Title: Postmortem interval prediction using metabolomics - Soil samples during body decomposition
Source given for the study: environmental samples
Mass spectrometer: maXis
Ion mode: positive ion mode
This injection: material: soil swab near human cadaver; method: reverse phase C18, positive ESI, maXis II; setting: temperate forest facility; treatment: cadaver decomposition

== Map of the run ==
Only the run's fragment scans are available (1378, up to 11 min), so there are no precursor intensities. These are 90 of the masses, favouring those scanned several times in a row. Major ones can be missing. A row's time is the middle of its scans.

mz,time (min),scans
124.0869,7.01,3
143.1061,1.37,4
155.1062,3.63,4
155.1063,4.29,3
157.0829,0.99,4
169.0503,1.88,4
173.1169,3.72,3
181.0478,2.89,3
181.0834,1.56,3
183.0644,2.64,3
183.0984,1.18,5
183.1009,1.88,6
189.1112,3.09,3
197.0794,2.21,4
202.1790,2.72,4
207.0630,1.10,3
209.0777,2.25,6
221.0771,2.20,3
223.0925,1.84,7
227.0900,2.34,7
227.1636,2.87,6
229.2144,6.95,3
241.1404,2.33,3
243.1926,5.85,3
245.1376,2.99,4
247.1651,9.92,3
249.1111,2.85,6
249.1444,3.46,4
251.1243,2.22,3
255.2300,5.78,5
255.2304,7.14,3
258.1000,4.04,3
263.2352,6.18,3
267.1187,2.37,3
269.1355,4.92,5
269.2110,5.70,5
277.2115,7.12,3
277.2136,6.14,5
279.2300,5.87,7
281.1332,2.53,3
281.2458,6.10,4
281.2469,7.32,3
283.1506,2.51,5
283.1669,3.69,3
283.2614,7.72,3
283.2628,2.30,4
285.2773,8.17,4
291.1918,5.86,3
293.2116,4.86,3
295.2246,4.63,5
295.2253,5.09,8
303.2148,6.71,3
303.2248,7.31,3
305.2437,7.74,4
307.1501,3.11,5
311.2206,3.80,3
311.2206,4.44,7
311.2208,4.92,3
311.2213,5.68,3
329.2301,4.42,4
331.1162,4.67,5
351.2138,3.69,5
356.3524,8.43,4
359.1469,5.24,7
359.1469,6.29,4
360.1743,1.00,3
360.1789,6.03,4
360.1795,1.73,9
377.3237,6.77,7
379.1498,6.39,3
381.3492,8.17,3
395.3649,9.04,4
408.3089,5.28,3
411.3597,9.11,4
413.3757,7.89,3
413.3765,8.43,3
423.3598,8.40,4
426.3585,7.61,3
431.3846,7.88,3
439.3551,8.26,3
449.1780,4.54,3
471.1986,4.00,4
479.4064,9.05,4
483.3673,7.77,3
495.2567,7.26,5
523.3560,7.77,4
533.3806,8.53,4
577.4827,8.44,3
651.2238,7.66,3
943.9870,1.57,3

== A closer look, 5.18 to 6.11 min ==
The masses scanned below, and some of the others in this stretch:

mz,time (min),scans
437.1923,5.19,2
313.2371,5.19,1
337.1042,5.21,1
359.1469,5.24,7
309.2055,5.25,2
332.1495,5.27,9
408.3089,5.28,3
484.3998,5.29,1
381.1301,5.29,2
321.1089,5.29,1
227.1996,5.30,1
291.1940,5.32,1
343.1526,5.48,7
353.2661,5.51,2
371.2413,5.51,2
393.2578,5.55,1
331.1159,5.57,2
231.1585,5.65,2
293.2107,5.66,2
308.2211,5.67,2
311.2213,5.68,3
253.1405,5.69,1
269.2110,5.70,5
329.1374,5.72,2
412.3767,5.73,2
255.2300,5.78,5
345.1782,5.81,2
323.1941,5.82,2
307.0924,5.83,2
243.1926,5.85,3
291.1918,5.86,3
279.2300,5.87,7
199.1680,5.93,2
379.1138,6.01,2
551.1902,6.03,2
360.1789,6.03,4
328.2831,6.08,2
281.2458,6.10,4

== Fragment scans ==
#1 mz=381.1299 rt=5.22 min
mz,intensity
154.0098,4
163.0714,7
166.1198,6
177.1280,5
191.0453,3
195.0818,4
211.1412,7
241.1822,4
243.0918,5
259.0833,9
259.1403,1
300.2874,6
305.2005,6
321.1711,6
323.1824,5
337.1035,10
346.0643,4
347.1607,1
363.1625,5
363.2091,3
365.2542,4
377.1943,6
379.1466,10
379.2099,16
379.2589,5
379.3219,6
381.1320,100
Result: Tentative composition C20H22NaO6+. Another ion of the same compound would help confirm this.

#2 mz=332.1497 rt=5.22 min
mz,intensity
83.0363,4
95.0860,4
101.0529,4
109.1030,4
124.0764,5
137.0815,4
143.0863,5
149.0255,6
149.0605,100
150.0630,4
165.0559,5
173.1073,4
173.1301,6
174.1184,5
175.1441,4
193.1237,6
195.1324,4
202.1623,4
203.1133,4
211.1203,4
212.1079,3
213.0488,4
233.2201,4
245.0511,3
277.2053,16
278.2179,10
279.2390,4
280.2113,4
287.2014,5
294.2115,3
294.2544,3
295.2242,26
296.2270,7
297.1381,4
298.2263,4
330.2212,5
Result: Tentative composition C18H22NO5+.
Fragment ions: 124.0764 C7H10NO+ | 143.0863 C11H11+ | 149.0605 C9H9O2+ | 165.0559 C9H9O3+ | 193.1237 C12H17O2+

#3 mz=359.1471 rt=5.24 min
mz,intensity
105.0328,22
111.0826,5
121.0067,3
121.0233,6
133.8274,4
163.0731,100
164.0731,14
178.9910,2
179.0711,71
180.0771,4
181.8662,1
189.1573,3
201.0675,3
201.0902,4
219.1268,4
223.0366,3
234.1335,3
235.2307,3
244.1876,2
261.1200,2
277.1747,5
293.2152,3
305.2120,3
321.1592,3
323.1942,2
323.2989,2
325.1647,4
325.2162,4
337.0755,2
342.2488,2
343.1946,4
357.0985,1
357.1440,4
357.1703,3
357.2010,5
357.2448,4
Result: Ion formula C20H23O6+; adduct and structure open. This scan alone may not settle the call. Much of the strong signal is not assigned to this ion.

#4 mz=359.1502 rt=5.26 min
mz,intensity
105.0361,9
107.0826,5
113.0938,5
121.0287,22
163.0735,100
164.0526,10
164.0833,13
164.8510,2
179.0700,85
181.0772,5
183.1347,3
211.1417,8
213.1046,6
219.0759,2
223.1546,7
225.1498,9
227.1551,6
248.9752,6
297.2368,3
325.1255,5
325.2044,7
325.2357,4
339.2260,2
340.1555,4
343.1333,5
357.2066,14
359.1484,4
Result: Ion formula C20H23O6+; adduct and structure open. This scan alone may not settle the call.
Fragment ions: 121.0287 C7H5O2+ | 163.0735 C10H11O2+ | 179.0700 C10H11O3+ | 359.1484 precursor

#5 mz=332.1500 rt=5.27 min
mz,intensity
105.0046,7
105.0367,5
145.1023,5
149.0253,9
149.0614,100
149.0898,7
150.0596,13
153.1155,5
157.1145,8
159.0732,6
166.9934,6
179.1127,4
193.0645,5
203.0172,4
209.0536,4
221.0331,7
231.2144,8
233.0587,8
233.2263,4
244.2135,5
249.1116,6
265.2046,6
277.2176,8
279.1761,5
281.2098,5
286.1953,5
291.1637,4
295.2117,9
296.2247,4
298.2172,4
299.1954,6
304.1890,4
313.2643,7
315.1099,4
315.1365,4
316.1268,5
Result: C18H22NO5+; most likely C18H18O5 as [M+NH4]+. No structure assigned. This scan alone may not settle the call.
Fragment ions: 145.1023 C11H13+ | 149.0614 C9H9O2+ | 233.0587 C16H9O2+ | 249.1116 C14H17O4+ loss of C4H5NO
Chance of each structure for C18H18O5 [M+NH4]+: Diethylene glycol dibenzoate, O=C(OCCOCCOC(=O)c1ccccc1)c1ccccc1 (0.32) | not listed (0.68)

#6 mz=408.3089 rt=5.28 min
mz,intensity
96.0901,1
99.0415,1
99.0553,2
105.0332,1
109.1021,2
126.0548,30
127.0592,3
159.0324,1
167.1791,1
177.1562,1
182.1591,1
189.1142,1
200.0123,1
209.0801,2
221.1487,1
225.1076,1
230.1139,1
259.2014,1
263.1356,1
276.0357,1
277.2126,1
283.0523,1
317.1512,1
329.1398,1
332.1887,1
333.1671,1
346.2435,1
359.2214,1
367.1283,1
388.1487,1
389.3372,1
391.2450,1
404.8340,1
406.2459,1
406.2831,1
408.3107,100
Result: Tentative composition C24H42NO4+.
Fragment ions: 109.1021 C8H13+ | 126.0548 C6H8NO2+ | 209.0801 C11H13O4+ | 408.3107 precursor

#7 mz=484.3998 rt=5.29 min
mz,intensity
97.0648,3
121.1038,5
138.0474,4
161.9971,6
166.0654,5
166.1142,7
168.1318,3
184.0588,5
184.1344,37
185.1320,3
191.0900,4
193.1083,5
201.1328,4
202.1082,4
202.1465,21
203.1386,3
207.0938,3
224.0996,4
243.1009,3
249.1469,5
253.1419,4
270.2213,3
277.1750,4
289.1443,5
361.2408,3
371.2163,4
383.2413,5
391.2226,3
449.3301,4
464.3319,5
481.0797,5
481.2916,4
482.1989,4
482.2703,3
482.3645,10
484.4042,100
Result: Tentative composition C28H54NO5+.

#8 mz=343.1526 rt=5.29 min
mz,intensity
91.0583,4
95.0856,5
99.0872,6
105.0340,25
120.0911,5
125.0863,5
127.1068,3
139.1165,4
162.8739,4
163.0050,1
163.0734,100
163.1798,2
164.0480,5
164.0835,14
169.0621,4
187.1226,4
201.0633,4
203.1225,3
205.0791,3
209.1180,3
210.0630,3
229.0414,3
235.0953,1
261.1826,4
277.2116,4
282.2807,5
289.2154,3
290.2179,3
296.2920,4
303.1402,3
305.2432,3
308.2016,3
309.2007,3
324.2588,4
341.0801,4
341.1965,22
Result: Tentatively Di(propylene glycol) dibenzoate, CC(COCC(C)OC(=O)c1ccccc1)OC(=O)c1ccccc1 (C20H22O5, [M+H]+).
Fragment ions: 95.0856 C7H11+ | 105.0340 C7H5O+ | 163.0734 C10H11O2+
Chance of each structure for C20H22O5 [M+H]+: Di(propylene glycol) dibenzoate, CC(COCC(C)OC(=O)c1ccccc1)OC(=O)c1ccccc1 (0.55) | 2-(2-benzoyloxypropoxy)propyl benzoate, CC(COC(=O)c1ccccc1)OCC(C)OC(=O)c1ccccc1 (0.07) | 3-(3-benzoyloxypropoxy)propyl benzoate, O=C(OCCCOCCCOC(=O)c1ccccc1)c1ccccc1 (0.07) | not listed (0.31)

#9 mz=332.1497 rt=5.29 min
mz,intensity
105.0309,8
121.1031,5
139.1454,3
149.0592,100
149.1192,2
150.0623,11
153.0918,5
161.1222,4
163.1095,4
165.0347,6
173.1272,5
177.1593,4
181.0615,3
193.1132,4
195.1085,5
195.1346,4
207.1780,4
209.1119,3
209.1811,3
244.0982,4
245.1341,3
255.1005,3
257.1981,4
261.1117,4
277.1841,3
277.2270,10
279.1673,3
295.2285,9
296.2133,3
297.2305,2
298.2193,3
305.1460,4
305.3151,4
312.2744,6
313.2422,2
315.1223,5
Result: Tentative composition C18H22NO5+.
Fragment ions: 149.0592 C9H9O2+ | 153.0918 C9H13O2+ | 244.0982 C14H14NO3+ loss of C4H8O2 | 315.1223 C18H19O5+ loss of NH3

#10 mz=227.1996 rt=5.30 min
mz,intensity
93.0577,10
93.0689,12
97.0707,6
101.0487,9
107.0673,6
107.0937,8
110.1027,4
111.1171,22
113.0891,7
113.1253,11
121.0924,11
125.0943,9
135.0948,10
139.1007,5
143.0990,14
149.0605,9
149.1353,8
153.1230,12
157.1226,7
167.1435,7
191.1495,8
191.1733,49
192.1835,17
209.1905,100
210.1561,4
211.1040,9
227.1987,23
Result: C14H27O2+; most likely C14H26O2 as [M+H]+. No structure assigned.
Fragment ions: 93.0689 C7H9+ | 111.1171 C8H15+ | 125.0943 C8H13O+ | 157.1226 C9H17O2+ loss of C5H10 | 167.1435 C11H19O+ loss of C3H8O | 209.1905 C14H25O+ loss of H2O | 227.1987 precursor

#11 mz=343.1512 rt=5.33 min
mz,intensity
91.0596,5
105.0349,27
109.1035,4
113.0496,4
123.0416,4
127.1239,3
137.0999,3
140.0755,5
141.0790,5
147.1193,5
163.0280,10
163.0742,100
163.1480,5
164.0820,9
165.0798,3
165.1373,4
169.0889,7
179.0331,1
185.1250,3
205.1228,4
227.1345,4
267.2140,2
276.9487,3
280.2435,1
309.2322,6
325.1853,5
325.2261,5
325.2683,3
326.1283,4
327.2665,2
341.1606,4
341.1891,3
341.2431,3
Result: Tentatively Di(propylene glycol) dibenzoate, CC(COCC(C)OC(=O)c1ccccc1)OC(=O)c1ccccc1 (C20H22O5, [M+H]+). This scan alone may not settle the call.
Fragment ions: 105.0349 C7H5O+ | 163.0742 C10H11O2+ | 163.1480 C12H19+
Chance of each structure for C20H22O5 [M+H]+: Di(propylene glycol) dibenzoate, CC(COCC(C)OC(=O)c1ccccc1)OC(=O)c1ccccc1 (0.59) | 2-(2-benzoyloxypropoxy)propyl benzoate, CC(COC(=O)c1ccccc1)OCC(C)OC(=O)c1ccccc1 (0.08) | 3-(3-benzoyloxypropoxy)propyl benzoate, O=C(OCCCOCCCOC(=O)c1ccccc1)c1ccccc1 (0.06) | not listed (0.27)

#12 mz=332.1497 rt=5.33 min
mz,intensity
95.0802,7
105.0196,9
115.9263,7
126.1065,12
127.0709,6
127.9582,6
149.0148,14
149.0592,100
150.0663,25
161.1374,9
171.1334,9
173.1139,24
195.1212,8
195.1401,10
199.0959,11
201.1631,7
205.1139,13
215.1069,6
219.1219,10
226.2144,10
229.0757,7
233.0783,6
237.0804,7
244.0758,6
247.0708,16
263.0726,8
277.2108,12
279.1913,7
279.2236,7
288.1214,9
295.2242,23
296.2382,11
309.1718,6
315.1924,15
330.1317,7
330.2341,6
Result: Tentative composition C18H22NO5+.
Fragment ions: 105.0196 C3H5O4+ | 149.0592 C9H9O2+ | 195.1401 C12H19O2+ | 199.0959 C10H15O4+ | 201.1631 C15H21+ | 215.1069 C14H15O2+ | 233.0783 C13H13O4+ loss of C5H9NO | 244.0758 C17H10NO+ | 288.1214 C16H18NO4+ loss of C2H4O

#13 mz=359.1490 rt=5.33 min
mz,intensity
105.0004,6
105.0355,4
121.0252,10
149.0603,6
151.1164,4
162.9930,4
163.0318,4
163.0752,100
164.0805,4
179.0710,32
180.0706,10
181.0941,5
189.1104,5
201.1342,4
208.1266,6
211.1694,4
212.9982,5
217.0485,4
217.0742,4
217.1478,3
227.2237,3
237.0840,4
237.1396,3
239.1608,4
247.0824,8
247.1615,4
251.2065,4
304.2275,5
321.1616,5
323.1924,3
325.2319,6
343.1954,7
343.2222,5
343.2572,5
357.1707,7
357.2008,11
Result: C20H23O6+; most likely C20H22O6 as [M+H]+. No structure assigned.
Fragment ions: 149.0603 C9H9O2+ | 163.0752 C10H11O2+ | 179.0710 C10H11O3+ | 189.1104 C9H17O4+

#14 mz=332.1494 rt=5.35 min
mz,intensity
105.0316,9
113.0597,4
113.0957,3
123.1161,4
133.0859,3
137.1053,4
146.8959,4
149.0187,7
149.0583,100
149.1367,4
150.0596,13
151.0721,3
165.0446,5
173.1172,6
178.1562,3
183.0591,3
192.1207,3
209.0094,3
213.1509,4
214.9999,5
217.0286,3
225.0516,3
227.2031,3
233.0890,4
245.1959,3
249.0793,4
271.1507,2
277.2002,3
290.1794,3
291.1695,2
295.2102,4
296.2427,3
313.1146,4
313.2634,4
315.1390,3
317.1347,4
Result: Ion formula C18H22NO5+; adduct and structure open. This scan alone may not settle the call.
Fragment ions: 105.0316 C7H5O+ | 123.1161 C9H15+ | 149.0583 C9H9O2+ | 173.1172 C9H17O3+

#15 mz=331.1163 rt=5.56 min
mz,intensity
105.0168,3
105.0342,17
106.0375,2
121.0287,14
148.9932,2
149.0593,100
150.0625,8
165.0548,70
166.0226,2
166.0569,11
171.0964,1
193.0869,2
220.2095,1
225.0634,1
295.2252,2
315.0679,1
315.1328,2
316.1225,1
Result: C18H19O6+; most likely C18H18O6 as [M+H]+. No structure assigned. Class: Benzene and substituted derivatives.
Fragment ions: 105.0342 C7H5O+ | 121.0287 C7H5O2+ | 149.0593 C9H9O2+ | 165.0548 C9H9O3+
Chance of each structure for C18H18O6 [M+H]+: O=C(OCCOCCOC(=O)c1ccc(O)cc1)c1ccccc1 (in silico) (0.15) | O=C(OCCOCCOC(=O)c1ccccc1O)c1ccccc1 (in silico) (0.03) | not listed (0.82)

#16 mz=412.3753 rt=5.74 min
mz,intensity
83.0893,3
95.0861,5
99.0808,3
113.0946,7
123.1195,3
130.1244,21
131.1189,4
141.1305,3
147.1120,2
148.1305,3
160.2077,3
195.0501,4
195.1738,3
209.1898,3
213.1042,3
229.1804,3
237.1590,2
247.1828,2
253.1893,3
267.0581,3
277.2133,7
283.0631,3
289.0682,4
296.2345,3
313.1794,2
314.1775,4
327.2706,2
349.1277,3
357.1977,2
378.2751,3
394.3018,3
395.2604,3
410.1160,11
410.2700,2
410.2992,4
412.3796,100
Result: Fragments with one fitting formula: 130.1244 C7H16NO+, 95.0861 C7H11+.

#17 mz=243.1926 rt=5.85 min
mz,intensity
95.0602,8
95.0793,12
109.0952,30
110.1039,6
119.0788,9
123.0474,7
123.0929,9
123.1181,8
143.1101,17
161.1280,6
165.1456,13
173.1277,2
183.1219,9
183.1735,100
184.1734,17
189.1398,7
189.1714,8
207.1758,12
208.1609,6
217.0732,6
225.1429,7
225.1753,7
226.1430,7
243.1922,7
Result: Mass differences fit C2H4O2 to 183.1735, C6H6 to 165.1456. Fragments with one fitting formula: 123.1181 C9H15+.

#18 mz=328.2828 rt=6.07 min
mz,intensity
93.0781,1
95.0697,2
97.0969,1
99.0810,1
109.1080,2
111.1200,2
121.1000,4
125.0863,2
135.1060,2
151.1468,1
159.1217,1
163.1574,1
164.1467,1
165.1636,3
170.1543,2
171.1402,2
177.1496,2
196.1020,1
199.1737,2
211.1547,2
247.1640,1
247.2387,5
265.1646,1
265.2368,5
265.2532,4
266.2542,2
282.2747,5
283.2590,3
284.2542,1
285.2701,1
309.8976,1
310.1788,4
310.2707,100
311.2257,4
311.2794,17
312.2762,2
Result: C19H38NO3+; most likely C19H37NO3 as [M+H]+. No structure assigned.
Fragment ions: 265.2532 C18H33O+ loss of CH5NO2 | 310.2707 C19H36NO2+ loss of H2O

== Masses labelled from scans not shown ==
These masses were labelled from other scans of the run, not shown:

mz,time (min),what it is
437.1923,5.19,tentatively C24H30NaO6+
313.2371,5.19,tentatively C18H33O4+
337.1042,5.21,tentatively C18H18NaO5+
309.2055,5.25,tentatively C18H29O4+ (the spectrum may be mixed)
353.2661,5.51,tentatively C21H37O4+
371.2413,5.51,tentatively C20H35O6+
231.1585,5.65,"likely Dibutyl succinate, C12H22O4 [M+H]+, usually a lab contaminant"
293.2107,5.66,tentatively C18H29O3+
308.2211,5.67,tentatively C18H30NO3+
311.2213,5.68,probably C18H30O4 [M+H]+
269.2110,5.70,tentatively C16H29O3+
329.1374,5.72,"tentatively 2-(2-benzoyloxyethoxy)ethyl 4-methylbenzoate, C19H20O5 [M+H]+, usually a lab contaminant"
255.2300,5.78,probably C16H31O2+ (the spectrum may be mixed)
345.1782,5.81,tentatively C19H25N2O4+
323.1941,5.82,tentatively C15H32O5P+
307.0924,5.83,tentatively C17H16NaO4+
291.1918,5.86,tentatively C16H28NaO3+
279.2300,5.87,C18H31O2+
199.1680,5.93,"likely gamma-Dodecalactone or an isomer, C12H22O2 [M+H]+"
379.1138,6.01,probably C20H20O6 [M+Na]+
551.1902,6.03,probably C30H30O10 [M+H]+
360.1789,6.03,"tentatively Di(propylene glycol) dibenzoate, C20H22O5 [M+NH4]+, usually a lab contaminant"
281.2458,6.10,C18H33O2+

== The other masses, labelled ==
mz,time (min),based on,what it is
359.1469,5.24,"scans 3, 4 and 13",probably C20H22O6 [M+H]+
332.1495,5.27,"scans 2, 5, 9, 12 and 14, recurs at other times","probably C18H18O5 [M+NH4]+ (perhaps background, or a peak's tail)"
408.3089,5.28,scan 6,tentatively C24H42NO4+
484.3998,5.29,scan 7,tentatively C28H54NO5+
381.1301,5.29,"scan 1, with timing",probably [M+Na]+ of the molecule that gives 359.1469 (C20H22O6)
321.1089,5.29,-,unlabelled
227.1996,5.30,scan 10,probably C14H26O2 [M+H]+
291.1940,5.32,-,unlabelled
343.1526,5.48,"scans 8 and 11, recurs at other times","tentatively Di(propylene glycol) dibenzoate, C20H22O5 [M+H]+, usually a lab contaminant (perhaps background, or a peak's tail)"
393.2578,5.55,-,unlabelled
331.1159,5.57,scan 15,probably C18H18O6 [M+H]+
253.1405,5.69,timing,"probably [M+Na]+ of the molecule that gives 231.1585 (likely Dibutyl succinate), usually a lab contaminant"
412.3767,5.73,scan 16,unlabelled
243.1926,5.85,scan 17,unlabelled
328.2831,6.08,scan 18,probably C19H37NO3 [M+H]+

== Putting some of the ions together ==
- At 5.24 min, 2 masses probably come from one molecule, C20H22O6: 359.1469 [M+H]+ and 381.1301 [M+Na]+.
- At 5.65 min, 2 masses probably come from one molecule, likely Dibutyl succinate (C12H22O4), usually a lab contaminant: 231.1585 [M+H]+ and 253.1405 [M+Na]+.